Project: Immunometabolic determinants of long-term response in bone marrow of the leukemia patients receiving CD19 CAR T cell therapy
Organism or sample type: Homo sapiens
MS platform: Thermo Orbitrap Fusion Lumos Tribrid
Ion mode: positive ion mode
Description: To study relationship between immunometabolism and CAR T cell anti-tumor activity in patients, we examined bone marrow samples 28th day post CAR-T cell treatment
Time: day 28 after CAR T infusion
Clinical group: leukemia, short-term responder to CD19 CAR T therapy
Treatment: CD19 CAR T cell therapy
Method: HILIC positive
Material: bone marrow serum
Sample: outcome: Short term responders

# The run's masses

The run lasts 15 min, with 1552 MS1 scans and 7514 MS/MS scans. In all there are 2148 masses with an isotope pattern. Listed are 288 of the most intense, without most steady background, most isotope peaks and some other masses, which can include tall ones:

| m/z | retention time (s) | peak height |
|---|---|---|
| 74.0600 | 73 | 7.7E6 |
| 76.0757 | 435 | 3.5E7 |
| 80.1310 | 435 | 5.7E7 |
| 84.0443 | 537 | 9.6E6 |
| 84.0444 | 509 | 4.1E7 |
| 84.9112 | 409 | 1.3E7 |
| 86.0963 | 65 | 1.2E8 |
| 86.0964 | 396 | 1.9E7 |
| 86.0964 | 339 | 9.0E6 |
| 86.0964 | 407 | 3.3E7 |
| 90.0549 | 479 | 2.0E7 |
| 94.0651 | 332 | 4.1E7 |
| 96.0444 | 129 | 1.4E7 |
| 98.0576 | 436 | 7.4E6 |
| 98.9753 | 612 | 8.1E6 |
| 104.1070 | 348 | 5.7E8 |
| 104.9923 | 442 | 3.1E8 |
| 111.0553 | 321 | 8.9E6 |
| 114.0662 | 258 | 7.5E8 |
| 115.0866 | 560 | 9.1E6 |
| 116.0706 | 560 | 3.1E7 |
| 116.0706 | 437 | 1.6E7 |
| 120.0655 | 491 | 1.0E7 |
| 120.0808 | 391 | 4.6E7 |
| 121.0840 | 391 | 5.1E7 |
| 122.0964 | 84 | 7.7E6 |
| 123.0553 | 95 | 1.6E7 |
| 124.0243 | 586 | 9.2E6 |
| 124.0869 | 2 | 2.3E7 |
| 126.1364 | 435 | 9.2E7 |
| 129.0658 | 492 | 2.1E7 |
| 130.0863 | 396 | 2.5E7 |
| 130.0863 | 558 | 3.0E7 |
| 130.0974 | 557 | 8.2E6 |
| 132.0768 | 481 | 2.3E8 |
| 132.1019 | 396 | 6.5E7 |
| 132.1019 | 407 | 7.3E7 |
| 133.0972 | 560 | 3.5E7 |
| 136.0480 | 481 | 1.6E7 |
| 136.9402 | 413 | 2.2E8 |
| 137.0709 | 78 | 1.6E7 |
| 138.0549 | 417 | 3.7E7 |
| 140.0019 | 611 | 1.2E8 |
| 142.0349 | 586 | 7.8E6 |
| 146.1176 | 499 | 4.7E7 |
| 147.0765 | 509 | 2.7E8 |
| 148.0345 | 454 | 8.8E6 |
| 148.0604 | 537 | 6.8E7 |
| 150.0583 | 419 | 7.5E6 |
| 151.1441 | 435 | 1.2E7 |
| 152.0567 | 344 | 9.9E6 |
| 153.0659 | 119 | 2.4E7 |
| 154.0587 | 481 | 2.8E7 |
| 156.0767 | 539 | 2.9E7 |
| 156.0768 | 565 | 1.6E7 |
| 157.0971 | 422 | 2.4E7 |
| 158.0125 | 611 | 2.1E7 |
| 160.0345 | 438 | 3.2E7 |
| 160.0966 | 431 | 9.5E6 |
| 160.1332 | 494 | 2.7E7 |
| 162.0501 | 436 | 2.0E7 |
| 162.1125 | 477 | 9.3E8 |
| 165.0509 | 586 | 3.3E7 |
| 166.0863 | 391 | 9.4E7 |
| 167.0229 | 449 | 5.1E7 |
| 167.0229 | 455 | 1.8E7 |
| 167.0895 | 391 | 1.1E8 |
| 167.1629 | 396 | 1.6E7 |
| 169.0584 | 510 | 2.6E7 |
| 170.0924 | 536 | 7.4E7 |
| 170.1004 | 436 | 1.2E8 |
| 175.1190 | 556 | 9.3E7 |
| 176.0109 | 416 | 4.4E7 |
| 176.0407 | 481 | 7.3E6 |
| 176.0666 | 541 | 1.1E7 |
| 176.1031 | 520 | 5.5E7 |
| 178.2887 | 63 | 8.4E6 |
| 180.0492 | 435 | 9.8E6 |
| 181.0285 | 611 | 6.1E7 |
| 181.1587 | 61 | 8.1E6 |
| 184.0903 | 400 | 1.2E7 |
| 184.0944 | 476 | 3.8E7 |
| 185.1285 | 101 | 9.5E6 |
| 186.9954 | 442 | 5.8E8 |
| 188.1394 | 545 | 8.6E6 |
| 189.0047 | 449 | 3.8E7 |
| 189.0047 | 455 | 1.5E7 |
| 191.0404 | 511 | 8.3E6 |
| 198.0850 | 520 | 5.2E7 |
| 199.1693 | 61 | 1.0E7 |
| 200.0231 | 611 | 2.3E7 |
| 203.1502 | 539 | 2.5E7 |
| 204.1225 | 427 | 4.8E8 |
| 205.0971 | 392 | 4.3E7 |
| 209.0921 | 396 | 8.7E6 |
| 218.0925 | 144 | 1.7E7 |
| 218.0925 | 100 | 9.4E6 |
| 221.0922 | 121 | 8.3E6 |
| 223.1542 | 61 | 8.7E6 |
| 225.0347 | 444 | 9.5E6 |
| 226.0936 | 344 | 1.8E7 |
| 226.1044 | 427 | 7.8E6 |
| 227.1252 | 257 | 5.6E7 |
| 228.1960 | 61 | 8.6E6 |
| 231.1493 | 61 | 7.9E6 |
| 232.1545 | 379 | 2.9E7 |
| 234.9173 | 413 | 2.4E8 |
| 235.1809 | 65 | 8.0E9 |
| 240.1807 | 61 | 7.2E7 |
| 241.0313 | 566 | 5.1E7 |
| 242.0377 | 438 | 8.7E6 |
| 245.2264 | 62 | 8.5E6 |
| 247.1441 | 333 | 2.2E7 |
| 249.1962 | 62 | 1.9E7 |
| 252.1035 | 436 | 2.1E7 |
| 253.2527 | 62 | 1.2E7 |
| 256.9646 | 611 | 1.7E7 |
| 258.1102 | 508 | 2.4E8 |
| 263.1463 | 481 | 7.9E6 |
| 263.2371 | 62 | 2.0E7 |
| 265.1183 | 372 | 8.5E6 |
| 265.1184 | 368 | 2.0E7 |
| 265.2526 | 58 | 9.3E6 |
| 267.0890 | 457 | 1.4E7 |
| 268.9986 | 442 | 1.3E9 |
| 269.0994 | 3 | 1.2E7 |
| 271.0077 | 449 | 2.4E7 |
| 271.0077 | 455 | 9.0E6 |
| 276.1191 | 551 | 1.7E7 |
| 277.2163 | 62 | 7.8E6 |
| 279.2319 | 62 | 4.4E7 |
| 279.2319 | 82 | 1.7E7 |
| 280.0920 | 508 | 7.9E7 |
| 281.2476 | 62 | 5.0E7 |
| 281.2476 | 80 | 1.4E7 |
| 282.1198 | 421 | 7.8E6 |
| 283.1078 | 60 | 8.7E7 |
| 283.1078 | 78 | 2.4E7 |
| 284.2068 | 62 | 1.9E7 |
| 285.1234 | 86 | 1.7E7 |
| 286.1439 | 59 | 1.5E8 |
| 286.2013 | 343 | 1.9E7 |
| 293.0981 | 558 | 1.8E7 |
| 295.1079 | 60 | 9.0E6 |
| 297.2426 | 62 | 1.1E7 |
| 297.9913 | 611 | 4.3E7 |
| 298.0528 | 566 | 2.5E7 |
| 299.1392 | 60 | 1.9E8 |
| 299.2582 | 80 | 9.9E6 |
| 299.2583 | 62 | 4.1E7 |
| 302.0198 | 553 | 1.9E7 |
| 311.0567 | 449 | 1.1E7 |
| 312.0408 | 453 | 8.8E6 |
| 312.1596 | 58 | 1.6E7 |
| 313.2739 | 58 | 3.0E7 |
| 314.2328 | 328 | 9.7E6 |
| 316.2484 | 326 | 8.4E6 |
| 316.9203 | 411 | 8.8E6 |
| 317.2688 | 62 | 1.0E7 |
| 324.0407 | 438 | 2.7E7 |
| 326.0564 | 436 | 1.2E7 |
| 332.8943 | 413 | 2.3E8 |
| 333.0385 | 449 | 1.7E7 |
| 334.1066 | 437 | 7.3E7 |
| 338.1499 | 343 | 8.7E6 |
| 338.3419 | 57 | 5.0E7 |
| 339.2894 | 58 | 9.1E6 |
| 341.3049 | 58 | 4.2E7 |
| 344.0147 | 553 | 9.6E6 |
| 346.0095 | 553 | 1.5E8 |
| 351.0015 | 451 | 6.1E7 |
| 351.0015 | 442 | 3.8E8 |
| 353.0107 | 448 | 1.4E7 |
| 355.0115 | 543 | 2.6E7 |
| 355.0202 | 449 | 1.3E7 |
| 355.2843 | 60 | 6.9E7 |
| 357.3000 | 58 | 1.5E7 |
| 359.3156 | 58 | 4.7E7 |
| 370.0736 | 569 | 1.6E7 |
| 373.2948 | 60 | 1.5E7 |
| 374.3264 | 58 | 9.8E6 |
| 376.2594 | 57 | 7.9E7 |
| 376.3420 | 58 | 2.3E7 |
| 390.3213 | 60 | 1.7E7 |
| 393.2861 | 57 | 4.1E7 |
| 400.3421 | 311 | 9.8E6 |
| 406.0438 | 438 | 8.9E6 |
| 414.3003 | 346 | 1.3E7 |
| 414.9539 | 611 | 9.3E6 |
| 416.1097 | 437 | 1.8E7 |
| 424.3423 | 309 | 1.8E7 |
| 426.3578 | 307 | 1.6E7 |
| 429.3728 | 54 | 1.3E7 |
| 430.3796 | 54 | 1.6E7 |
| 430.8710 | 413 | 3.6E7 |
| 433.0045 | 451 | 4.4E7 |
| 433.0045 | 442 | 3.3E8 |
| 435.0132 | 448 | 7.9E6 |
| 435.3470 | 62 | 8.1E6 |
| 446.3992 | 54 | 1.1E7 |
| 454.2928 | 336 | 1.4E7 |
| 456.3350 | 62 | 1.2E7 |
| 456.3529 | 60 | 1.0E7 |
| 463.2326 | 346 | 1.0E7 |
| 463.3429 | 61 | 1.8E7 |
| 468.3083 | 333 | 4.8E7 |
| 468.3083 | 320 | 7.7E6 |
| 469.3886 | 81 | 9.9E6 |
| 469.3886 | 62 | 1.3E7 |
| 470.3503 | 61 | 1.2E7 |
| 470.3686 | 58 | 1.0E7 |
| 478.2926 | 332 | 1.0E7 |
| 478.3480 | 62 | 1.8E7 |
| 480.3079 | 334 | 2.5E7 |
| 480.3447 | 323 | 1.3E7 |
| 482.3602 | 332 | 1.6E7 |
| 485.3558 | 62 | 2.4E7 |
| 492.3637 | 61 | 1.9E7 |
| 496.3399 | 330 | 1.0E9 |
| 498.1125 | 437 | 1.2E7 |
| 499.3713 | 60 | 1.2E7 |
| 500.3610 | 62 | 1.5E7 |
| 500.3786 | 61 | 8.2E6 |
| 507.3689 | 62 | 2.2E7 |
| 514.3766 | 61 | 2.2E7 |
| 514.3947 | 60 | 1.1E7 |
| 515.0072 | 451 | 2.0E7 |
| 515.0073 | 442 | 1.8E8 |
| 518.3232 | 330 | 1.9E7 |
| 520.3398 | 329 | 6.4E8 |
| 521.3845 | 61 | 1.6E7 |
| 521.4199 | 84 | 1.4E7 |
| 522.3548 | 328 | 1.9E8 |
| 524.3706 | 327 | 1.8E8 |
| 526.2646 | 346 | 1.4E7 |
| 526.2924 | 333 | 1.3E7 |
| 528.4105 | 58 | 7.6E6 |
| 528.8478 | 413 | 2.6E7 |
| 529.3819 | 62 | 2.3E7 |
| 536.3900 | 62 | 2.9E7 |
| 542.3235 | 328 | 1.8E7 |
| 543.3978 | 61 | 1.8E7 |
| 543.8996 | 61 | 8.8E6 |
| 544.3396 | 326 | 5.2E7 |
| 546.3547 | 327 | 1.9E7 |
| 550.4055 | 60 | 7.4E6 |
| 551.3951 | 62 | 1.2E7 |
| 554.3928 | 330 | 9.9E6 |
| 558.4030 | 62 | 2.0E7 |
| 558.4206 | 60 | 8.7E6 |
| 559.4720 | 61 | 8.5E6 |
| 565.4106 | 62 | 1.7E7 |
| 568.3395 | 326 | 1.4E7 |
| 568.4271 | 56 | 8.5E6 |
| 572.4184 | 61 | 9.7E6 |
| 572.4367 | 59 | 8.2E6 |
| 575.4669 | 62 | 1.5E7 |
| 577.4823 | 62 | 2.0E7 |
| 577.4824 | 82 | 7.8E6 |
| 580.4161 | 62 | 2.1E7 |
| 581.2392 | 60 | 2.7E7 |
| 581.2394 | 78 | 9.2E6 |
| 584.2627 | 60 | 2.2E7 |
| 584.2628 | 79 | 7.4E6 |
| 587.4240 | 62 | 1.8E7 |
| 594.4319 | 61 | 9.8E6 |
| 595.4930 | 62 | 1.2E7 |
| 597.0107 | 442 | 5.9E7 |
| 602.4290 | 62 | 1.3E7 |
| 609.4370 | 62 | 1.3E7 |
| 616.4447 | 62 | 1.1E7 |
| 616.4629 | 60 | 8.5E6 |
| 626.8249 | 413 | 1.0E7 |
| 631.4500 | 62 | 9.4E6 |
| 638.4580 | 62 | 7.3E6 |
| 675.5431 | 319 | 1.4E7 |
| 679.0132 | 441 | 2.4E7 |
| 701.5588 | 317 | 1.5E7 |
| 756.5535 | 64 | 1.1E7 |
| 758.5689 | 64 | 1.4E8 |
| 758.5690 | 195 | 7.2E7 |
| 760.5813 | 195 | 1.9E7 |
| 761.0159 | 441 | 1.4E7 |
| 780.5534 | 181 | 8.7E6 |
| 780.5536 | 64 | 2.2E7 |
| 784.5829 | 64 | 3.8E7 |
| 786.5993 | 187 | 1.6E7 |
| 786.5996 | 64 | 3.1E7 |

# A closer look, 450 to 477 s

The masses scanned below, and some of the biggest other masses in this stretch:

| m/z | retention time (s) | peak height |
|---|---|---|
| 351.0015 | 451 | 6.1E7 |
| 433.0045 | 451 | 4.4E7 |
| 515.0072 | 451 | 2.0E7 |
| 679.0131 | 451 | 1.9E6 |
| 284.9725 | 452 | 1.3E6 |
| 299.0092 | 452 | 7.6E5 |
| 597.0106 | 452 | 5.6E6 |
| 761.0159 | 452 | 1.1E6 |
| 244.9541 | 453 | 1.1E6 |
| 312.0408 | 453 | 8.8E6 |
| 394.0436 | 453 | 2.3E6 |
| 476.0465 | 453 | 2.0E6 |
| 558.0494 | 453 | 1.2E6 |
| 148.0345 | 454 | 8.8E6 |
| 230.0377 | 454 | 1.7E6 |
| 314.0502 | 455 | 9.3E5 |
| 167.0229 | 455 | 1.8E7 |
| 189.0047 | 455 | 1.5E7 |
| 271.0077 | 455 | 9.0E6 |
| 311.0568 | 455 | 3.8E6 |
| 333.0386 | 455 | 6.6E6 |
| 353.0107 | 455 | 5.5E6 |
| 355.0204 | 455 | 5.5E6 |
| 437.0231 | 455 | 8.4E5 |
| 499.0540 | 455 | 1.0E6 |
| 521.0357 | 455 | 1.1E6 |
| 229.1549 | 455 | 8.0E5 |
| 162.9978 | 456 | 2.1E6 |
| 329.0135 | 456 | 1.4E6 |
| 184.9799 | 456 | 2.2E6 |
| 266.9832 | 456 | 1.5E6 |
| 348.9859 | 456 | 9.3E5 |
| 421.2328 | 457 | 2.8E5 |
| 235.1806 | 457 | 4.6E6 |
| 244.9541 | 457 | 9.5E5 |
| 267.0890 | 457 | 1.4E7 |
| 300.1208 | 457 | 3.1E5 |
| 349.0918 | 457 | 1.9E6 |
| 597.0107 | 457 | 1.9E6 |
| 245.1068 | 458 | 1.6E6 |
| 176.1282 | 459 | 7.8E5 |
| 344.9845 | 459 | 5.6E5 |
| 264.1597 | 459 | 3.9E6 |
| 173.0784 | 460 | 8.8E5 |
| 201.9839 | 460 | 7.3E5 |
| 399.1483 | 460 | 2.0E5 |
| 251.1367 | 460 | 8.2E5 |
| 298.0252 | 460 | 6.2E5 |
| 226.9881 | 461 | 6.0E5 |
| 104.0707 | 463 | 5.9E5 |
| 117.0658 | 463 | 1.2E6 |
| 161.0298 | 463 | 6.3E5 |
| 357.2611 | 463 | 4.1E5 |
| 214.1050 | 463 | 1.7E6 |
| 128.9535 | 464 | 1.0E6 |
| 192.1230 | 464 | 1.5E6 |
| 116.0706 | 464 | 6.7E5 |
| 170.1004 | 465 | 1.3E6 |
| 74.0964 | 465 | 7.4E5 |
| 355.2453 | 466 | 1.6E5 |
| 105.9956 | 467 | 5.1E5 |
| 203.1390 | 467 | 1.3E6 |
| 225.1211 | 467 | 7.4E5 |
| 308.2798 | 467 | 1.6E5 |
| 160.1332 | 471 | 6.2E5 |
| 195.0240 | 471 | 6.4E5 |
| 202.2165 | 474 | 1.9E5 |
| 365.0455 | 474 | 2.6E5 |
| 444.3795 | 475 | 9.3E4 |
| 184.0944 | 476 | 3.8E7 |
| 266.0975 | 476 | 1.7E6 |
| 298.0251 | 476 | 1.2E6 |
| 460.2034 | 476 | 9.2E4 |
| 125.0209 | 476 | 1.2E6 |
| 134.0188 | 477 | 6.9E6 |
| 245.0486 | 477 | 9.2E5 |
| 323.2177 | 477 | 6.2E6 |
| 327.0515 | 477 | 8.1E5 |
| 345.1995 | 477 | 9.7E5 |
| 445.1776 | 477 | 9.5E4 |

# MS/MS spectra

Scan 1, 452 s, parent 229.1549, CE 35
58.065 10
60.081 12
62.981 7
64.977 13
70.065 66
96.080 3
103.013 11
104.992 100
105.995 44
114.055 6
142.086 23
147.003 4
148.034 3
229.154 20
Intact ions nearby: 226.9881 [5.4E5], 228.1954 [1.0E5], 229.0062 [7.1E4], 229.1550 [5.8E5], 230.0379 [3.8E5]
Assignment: Ion formula C11H21N2O3+; adduct and structure open. A better scan would help confirm this. Some main peaks are unassigned, so the spectrum may be mixed.

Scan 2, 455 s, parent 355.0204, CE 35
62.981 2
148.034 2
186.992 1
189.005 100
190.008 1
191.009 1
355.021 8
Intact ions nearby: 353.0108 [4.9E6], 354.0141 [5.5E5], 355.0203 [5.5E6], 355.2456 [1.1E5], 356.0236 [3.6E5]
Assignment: Formula candidates: C11H12N2NaO8S+ 0.18.

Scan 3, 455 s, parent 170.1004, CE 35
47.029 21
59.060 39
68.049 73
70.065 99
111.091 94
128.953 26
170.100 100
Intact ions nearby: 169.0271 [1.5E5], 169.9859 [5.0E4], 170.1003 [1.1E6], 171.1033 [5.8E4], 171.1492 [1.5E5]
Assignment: Low-mass fragments fit 70.065 C4H8N+, 68.049 C4H6N+, 59.060 C2H7N2+.

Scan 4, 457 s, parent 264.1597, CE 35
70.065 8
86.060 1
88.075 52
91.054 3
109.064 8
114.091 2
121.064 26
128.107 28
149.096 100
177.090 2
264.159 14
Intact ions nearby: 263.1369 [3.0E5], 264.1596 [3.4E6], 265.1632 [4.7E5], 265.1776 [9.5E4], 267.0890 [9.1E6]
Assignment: Ion C15H22NO3+, likely [M+H]+ of C15H21NO3; structure open. Class: Organooxygen compounds.
Annotated peaks:
  70.065 = C4H8N+
  88.075 = C4H10NO+
  109.064 = C7H9O+
  121.064 = C8H9O+
  128.107 = C7H14NO+
  149.096 = C10H13O+
  264.159 = precursor
Structure candidates for C15H21NO3 [M+H]+, most likely first:
  1-(4-methoxyphenyl)-2-methyl-2-morpholin-4-ylpropan-1-one, COc1ccc(C(=O)C(C)(C)N2CCOCC2)cc1, p=49%
  1-(3-methoxyphenyl)-2-methyl-2-morpholin-4-ylpropan-1-one, COc1cccc(C(=O)C(C)(C)N2CCOCC2)c1, p=26%
  not listed, p=25%

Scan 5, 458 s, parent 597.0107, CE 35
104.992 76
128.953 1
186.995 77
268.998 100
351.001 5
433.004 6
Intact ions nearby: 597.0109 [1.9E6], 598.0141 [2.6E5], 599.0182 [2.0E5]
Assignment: Likely salt cluster ion: C14H21O14Na8+.

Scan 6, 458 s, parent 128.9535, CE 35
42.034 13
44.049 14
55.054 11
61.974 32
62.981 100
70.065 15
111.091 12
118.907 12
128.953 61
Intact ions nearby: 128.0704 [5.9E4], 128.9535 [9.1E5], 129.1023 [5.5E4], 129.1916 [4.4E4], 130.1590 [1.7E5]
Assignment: Not annotated.

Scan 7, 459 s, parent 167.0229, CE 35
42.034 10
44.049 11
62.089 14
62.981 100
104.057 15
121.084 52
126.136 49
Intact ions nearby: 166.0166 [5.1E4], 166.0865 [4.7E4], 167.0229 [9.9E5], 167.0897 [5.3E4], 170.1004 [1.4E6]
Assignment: Low-mass fragments fit 44.049 C2H6N+, 42.034 C2H4N+.

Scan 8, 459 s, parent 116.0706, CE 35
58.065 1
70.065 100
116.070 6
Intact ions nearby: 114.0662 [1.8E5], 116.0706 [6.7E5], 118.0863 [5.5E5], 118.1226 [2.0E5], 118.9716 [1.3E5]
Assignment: [M+H]+ of C5H9NO2; best candidate, uncertain: Proline, O=C(O)C1CCCN1. Class: Carboxylic acids and derivatives.
Annotated peaks:
  70.065 = C4H8N+ (CH2O2 lost)
  116.070 = precursor
Structure candidates for C5H9NO2 [M+H]+, most likely first:
  Proline, O=C(O)C1CCCN1, p=54%
  not listed, p=46%

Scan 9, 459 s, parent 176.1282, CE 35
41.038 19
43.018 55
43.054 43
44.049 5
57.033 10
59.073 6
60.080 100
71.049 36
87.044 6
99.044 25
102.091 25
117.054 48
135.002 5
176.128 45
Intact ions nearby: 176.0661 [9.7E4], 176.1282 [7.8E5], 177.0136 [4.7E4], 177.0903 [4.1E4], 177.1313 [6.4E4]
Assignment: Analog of Carnitine (C[N+](C)(C)CC(O)CC(=O)[O-]); mass difference +14.0157, +CH2. Formula C8H17NO3, [M+H]+. Suggests one more CH2 (methylated form or homolog). Treat the relationship as a lead only.
Annotated peaks:
  41.038 = C3H5+
  43.018 = C2H3O+
  43.054 = C3H7+
  57.033 = C3H5O+
  60.080 = C3H10N+
  71.049 = C4H7O+
  99.044 = C5H7O2+
  102.091 = C5H12NO+ (C3H6O2 lost)
  117.054 = C5H9O3+ (C3H9N lost)
  176.128 = precursor

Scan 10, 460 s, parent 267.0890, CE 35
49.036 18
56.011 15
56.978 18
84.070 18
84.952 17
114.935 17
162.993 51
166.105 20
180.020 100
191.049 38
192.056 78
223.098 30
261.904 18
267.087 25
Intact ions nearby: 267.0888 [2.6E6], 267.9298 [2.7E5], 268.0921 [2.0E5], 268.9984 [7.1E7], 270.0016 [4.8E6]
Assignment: Mass differences fit CO2 to 223.098, C2H5NO2 to 192.056.

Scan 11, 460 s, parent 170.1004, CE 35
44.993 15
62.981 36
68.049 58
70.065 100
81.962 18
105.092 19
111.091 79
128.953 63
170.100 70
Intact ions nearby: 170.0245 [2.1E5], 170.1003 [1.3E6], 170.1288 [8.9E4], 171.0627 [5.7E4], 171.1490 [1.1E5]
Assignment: Low-mass fragments fit 70.065 C4H8N+, 68.049 C4H6N+.

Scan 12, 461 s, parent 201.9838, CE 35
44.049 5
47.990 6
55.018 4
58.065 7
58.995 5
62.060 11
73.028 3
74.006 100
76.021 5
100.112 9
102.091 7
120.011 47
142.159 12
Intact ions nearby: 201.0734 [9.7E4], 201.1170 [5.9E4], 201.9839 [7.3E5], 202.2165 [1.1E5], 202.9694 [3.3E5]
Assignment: [M+H]+ of C3H7NO5S2, probably Cysteine-S-sulfate, NC(CSS(=O)(=O)O)C(=O)O. Class: Carboxylic acids and derivatives.
Annotated peaks:
  44.049 = C2H6N+
  58.065 = C3H8N+
  58.995 = C2H3S+
  62.060 = C2H8NO+
  74.006 = C2H4NS+
  76.021 = C2H6NS+
  120.011 = C3H6NO2S+ (H2O3S lost)
Structure candidates for C3H7NO5S2 [M+H]+, most likely first:
  Cysteine-S-sulfate, NC(CSS(=O)(=O)O)C(=O)O, p=77%
  not listed, p=23%

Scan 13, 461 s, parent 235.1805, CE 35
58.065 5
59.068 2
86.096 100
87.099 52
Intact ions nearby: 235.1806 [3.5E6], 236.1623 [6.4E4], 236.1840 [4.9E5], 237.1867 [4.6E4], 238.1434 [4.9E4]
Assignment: Ion C14H23N2O+, likely [M+H]+ of C14H22N2O; structure open. Class: Benzene and substituted derivatives.
Annotated peaks:
  58.065 = C3H8N+
  86.096 = C5H12N+

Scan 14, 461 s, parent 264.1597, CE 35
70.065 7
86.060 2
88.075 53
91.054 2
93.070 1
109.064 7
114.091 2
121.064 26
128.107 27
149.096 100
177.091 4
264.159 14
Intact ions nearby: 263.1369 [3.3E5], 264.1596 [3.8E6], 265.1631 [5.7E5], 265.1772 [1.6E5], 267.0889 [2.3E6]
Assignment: Ion C15H22NO3+, likely [M+H]+ of C15H21NO3; structure open. Class: Organooxygen compounds.
Annotated peaks:
  70.065 = C4H8N+
  88.075 = C4H10NO+
  109.064 = C7H9O+
  121.064 = C8H9O+
  128.107 = C7H14NO+
  149.096 = C10H13O+
  264.159 = precursor
Structure candidates for C15H21NO3 [M+H]+, most likely first:
  1-(4-methoxyphenyl)-2-methyl-2-morpholin-4-ylpropan-1-one, COc1ccc(C(=O)C(C)(C)N2CCOCC2)cc1, p=49%
  1-(3-methoxyphenyl)-2-methyl-2-morpholin-4-ylpropan-1-one, COc1cccc(C(=O)C(C)(C)N2CCOCC2)c1, p=26%
  not listed, p=25%

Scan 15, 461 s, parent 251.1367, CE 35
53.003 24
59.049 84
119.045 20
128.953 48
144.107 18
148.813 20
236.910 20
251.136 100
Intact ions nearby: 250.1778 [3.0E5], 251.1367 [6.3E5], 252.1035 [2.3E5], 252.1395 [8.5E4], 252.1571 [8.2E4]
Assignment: Ion formula C11H20N2NaO3+; adduct and structure open. Class: Carboxylic acids and derivatives. Another ion of the same compound would help confirm this.
Annotated peaks:
  53.003 = C3HO+
  59.049 = C3H7O+
  251.136 = precursor

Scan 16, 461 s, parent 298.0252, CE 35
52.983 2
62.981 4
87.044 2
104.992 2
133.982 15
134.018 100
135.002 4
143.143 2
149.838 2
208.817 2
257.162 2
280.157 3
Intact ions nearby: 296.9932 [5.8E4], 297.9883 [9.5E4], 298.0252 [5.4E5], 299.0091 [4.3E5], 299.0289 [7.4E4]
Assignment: Formula candidates: C12H7F3N3OS+ 0.12.

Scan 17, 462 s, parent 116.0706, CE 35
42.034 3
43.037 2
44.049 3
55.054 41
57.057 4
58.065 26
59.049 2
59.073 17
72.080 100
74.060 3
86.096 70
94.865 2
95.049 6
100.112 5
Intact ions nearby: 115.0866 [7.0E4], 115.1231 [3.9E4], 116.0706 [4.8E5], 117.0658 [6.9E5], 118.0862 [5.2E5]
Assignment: Ion formula C5H10NO2+; adduct and structure open.
Annotated peaks:
  55.054 = C4H7+ (CH3NO2 lost)
  58.065 = C3H8N+ (C2H2O2 lost)
  72.080 = C4H10N+ (CO2 lost)

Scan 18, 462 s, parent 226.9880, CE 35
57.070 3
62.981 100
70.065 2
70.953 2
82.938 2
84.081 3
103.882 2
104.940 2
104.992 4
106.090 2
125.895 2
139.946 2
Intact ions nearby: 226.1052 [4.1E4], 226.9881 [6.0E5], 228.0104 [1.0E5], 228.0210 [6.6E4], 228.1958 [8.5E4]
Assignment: Reads as inorganic or metal-containing ion.

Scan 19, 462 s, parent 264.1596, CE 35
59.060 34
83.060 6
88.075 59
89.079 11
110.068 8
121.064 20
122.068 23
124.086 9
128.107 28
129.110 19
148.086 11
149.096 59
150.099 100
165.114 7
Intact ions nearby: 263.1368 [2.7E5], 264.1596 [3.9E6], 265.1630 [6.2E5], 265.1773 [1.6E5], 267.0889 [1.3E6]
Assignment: Ion C15H22NO3+, likely [M+H]+ of C15H21NO3; structure open. Some main peaks are unassigned, so the spectrum may be mixed.

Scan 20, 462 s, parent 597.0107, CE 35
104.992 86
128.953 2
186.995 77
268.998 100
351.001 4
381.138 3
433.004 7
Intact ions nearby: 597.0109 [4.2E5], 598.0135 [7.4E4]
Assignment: Likely salt cluster ion: C14H21O14Na8+.

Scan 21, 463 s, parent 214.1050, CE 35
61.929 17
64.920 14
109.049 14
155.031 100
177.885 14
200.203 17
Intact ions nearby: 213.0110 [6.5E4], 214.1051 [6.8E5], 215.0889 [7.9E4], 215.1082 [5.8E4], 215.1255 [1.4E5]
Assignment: Ion formula C8H17NNaO4+; adduct and structure open. Another ion of the same compound would help confirm this.
Annotated peaks:
  109.049 = C3H9O4+
  155.031 = C5H8NaO4+ (C3H9N lost)

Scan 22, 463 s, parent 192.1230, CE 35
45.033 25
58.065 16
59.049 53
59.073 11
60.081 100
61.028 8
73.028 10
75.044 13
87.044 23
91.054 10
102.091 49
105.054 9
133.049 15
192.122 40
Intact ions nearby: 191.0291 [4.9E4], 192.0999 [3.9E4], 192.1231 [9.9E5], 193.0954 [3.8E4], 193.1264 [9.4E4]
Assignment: Ion C8H18NO4+, likely [M]+ of C8H18NO4; structure open.
Annotated peaks:
  45.033 = C2H5O+
  58.065 = C3H8N+
  59.049 = C3H7O+
  60.081 = C3H10N+
  61.028 = C2H5O2+
  73.028 = C3H5O2+
  75.044 = C3H7O2+
  87.044 = C4H7O2+
  91.054 = C7H7+
  102.091 = C5H12NO+ (C3H6O3 lost)
  105.054 = C4H9O3+ (C4H9NO lost)
  133.049 = C5H9O4+ (C3H9N lost)
  192.122 = precursor
Structure candidates for C8H18NO4 [M]+, most likely first:
  COC(C(=O)O)C(O)C[N+](C)(C)C (in silico), p=15%
  COC(=O)C(O)C(O)C[N+](C)(C)C (in silico), p=4%
  not listed, p=81%

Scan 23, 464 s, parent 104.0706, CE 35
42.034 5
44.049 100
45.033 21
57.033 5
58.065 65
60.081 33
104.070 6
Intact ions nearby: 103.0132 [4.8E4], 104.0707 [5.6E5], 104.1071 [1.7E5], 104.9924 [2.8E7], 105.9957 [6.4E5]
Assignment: Ion C4H10NO2+, likely [M+H]+ of C4H9NO2; structure open.
Annotated peaks:
  42.034 = C2H4N+ (C2H6O2 lost)
  44.049 = C2H6N+ (C2H4O2 lost)
  45.033 = C2H5O+ (C2H5NO lost)
  57.033 = C3H5O+ (CH5NO lost)
  58.065 = C3H8N+ (CH2O2 lost)
  60.081 = C3H10N+ (CO2 lost)
  104.070 = precursor
Structure candidates for C4H9NO2 [M+H]+, most likely first:
  3-aminoisobutanoic acid, CC(CN)C(=O)O, p=11%
  Methyl L-alaninate, COC(=O)C(C)N, p=10%
  N-Methyl-alanine, CNC(C)C(=O)O, p=3%
  not listed, p=76%

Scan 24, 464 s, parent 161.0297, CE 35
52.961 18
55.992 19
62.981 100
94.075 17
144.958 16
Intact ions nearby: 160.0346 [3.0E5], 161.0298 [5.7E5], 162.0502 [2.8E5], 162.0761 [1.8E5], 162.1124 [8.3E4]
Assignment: Reads as inorganic or metal-containing ion.

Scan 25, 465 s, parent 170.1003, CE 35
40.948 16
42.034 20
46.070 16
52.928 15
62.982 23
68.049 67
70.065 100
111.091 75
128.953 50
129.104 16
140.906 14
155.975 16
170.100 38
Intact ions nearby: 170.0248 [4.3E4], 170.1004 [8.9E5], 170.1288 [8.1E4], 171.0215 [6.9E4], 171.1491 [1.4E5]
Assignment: Low-mass fragments fit 70.065 C4H8N+, 68.049 C4H6N+, 42.034 C2H4N+.

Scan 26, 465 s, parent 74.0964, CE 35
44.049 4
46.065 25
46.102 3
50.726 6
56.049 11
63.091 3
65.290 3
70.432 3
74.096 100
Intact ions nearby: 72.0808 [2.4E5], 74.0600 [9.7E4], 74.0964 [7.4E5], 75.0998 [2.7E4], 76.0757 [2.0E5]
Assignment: Ion formula C4H12N+; adduct and structure open.

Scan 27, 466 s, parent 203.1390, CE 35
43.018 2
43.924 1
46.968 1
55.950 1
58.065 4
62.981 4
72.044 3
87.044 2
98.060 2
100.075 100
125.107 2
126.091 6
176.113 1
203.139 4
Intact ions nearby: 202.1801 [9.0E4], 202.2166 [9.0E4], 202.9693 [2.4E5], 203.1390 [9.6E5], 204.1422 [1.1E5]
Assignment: Ion formula C9H19N2O3+; adduct and structure open. Class: Carboxylic acids and derivatives.
Annotated peaks:
  58.065 = C3H8N+
  100.075 = C5H10NO+
  126.091 = C7H12NO+ (C2H7NO2 lost)
  203.139 = precursor

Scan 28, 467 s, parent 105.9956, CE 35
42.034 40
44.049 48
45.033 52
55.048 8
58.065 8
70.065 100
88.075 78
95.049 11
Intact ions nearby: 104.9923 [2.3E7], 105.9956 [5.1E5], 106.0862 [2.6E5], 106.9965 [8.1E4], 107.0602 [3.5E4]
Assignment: Low-mass fragments fit 42.034 C2H4N+.

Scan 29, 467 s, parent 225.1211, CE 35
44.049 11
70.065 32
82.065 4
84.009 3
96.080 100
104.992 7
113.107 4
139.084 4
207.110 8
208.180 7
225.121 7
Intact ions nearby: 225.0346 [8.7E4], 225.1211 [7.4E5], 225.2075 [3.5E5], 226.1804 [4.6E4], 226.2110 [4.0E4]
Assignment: [M+Na]+ of C9H18N2O3; best candidate, uncertain: N-Acetylisoputreanine, CC(=O)NCCCNCCCC(=O)O. Class: Carboxylic acids and derivatives. Another ion of the same compound would help confirm this.
Annotated peaks:
  44.049 = C2H6N+
  70.065 = C4H8N+
  96.080 = C6H10N+
  139.084 = C5H12N2NaO+ (C4H6O2 lost)
  207.110 = C9H16N2NaO2+ (H2O lost)
  225.121 = precursor

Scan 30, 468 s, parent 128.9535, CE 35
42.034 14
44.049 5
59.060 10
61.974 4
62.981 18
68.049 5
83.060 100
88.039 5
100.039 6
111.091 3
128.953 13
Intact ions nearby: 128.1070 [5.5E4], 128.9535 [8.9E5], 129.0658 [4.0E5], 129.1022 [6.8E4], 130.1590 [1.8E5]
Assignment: No annotation.

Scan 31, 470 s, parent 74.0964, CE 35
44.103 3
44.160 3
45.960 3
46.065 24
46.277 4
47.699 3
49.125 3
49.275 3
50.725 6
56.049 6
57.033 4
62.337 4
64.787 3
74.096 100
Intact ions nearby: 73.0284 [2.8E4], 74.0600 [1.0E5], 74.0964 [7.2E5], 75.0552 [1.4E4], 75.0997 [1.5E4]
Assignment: Ion formula C4H12N+; adduct and structure open.

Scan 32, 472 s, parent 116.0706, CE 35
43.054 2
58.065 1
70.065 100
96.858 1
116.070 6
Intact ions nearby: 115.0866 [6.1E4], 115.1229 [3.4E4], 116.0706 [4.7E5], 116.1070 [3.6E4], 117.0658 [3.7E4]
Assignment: Ion C5H10NO2+, likely [M+H]+ of C5H9NO2; structure open. Class: Carboxylic acids and derivatives.
Annotated peaks:
  70.065 = C4H8N+ (CH2O2 lost)
  116.070 = precursor
Structure candidates for C5H9NO2 [M+H]+, most likely first:
  Proline, O=C(O)C1CCCN1, p=34%
  not listed, p=66%

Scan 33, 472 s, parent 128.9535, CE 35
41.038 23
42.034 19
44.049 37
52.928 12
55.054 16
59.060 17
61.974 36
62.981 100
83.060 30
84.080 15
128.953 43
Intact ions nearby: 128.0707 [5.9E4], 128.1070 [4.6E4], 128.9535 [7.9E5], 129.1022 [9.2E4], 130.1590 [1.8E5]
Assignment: Unassigned.

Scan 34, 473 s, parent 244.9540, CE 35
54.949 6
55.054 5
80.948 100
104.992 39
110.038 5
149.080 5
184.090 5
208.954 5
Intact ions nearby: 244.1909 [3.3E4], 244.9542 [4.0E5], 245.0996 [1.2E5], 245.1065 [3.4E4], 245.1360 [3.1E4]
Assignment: Likely salt cluster ion: C4H6O4ClNa4+.

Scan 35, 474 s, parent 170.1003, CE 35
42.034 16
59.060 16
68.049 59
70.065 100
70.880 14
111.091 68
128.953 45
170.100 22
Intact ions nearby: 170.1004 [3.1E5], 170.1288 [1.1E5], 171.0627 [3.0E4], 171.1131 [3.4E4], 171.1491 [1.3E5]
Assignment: Low-mass fragments fit 70.065 C4H8N+, 68.049 C4H6N+, 59.060 C2H7N2+, 42.034 C2H4N+.

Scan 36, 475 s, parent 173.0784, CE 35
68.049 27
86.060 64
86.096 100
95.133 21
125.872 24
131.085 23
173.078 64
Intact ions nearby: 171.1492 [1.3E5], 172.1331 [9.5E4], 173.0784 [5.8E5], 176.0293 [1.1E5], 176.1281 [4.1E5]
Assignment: Low-mass fragments fit 68.049 C4H6N+.

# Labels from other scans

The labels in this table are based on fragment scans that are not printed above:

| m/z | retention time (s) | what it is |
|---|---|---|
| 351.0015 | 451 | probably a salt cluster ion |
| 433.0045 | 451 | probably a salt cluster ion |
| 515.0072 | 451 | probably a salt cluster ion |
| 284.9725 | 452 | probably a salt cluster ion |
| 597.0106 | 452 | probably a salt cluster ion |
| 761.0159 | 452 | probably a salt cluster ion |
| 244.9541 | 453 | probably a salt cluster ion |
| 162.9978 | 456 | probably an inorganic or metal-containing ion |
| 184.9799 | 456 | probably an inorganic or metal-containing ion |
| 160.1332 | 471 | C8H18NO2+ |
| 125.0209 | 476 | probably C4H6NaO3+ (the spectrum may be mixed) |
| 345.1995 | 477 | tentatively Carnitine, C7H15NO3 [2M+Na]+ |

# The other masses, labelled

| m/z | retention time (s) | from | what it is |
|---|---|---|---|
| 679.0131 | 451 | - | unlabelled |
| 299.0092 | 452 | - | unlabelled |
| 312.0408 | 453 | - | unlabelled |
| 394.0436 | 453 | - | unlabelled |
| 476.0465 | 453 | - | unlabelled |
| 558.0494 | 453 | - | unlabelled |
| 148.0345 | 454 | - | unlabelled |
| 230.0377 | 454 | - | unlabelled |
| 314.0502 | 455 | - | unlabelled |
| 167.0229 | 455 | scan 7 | unlabelled |
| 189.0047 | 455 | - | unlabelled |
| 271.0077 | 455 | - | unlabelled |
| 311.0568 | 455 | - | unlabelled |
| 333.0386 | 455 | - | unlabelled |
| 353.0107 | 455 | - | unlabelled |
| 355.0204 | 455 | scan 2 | unlabelled |
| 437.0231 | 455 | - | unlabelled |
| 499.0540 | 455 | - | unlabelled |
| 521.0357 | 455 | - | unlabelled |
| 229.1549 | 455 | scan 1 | probably C11H21N2O3+ (the spectrum may be mixed) |
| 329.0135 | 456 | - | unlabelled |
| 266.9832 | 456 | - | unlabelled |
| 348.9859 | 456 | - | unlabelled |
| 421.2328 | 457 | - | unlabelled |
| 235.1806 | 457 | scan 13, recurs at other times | probably C14H22N2O [M+H]+ (perhaps background, or a peak's tail) |
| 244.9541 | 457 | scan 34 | probably a salt cluster ion |
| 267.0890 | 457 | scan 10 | unlabelled |
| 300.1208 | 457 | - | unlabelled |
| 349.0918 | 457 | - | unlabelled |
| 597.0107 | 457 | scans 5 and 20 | probably a salt cluster ion |
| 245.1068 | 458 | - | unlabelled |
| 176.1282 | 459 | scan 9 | probably C8H17NO3 [M+H]+ |
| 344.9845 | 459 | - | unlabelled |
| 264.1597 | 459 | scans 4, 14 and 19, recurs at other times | probably C15H21NO3 [M+H]+ (perhaps background, or a peak's tail) |
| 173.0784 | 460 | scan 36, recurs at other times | unlabelled (perhaps background, or a peak's tail) |
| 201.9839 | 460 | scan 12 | likely Cysteine-S-sulfate, C3H7NO5S2 [M+H]+ |
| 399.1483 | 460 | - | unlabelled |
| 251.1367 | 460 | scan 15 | probably C11H20N2NaO3+ |
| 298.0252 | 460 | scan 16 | unlabelled |
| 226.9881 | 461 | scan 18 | probably an inorganic or metal-containing ion |
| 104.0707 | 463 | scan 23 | probably C4H9NO2 [M+H]+ |
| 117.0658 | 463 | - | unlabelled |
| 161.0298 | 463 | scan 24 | probably an inorganic or metal-containing ion |
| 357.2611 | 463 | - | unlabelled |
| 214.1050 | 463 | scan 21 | probably C8H17NNaO4+ |
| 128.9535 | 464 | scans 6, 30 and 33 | unlabelled |
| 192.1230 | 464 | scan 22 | probably C8H18NO4 [M]+ |
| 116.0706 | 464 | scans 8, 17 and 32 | tentatively Proline, C5H9NO2 [M+H]+ |
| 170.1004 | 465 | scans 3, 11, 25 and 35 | unlabelled |
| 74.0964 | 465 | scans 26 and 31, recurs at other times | probably C4H12N+ (perhaps background, or a peak's tail) |
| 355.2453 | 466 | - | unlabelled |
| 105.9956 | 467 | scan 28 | unlabelled |
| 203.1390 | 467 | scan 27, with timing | probably [M+H]+ of the molecule that gives 225.1211 (tentatively N-Acetylisoputreanine) |
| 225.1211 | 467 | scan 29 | tentatively N-Acetylisoputreanine, C9H18N2O3 [M+Na]+ |
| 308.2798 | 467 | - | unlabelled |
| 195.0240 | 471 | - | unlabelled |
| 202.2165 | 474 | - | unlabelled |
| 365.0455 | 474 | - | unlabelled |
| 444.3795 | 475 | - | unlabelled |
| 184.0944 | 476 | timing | probably [M+Na]+ of the molecule that gives 345.1995 (tentatively Carnitine) |
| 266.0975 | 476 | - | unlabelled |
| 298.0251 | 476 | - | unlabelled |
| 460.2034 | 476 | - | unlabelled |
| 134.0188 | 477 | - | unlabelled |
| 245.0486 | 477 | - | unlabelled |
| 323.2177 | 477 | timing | probably [2M+H]+ of the molecule that gives 345.1995 (tentatively Carnitine) |
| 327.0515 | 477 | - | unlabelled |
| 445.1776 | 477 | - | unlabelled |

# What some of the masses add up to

- At 467 s, 2 masses probably come from one molecule, tentatively N-Acetylisoputreanine (C9H18N2O3): 225.1211 [M+Na]+ and 203.1390 [M+H]+.
- At 477 s, 3 masses probably come from one molecule, tentatively Carnitine (C7H15NO3): 345.1995 [2M+Na]+, 184.0944 [M+Na]+ and 323.2177 [2M+H]+.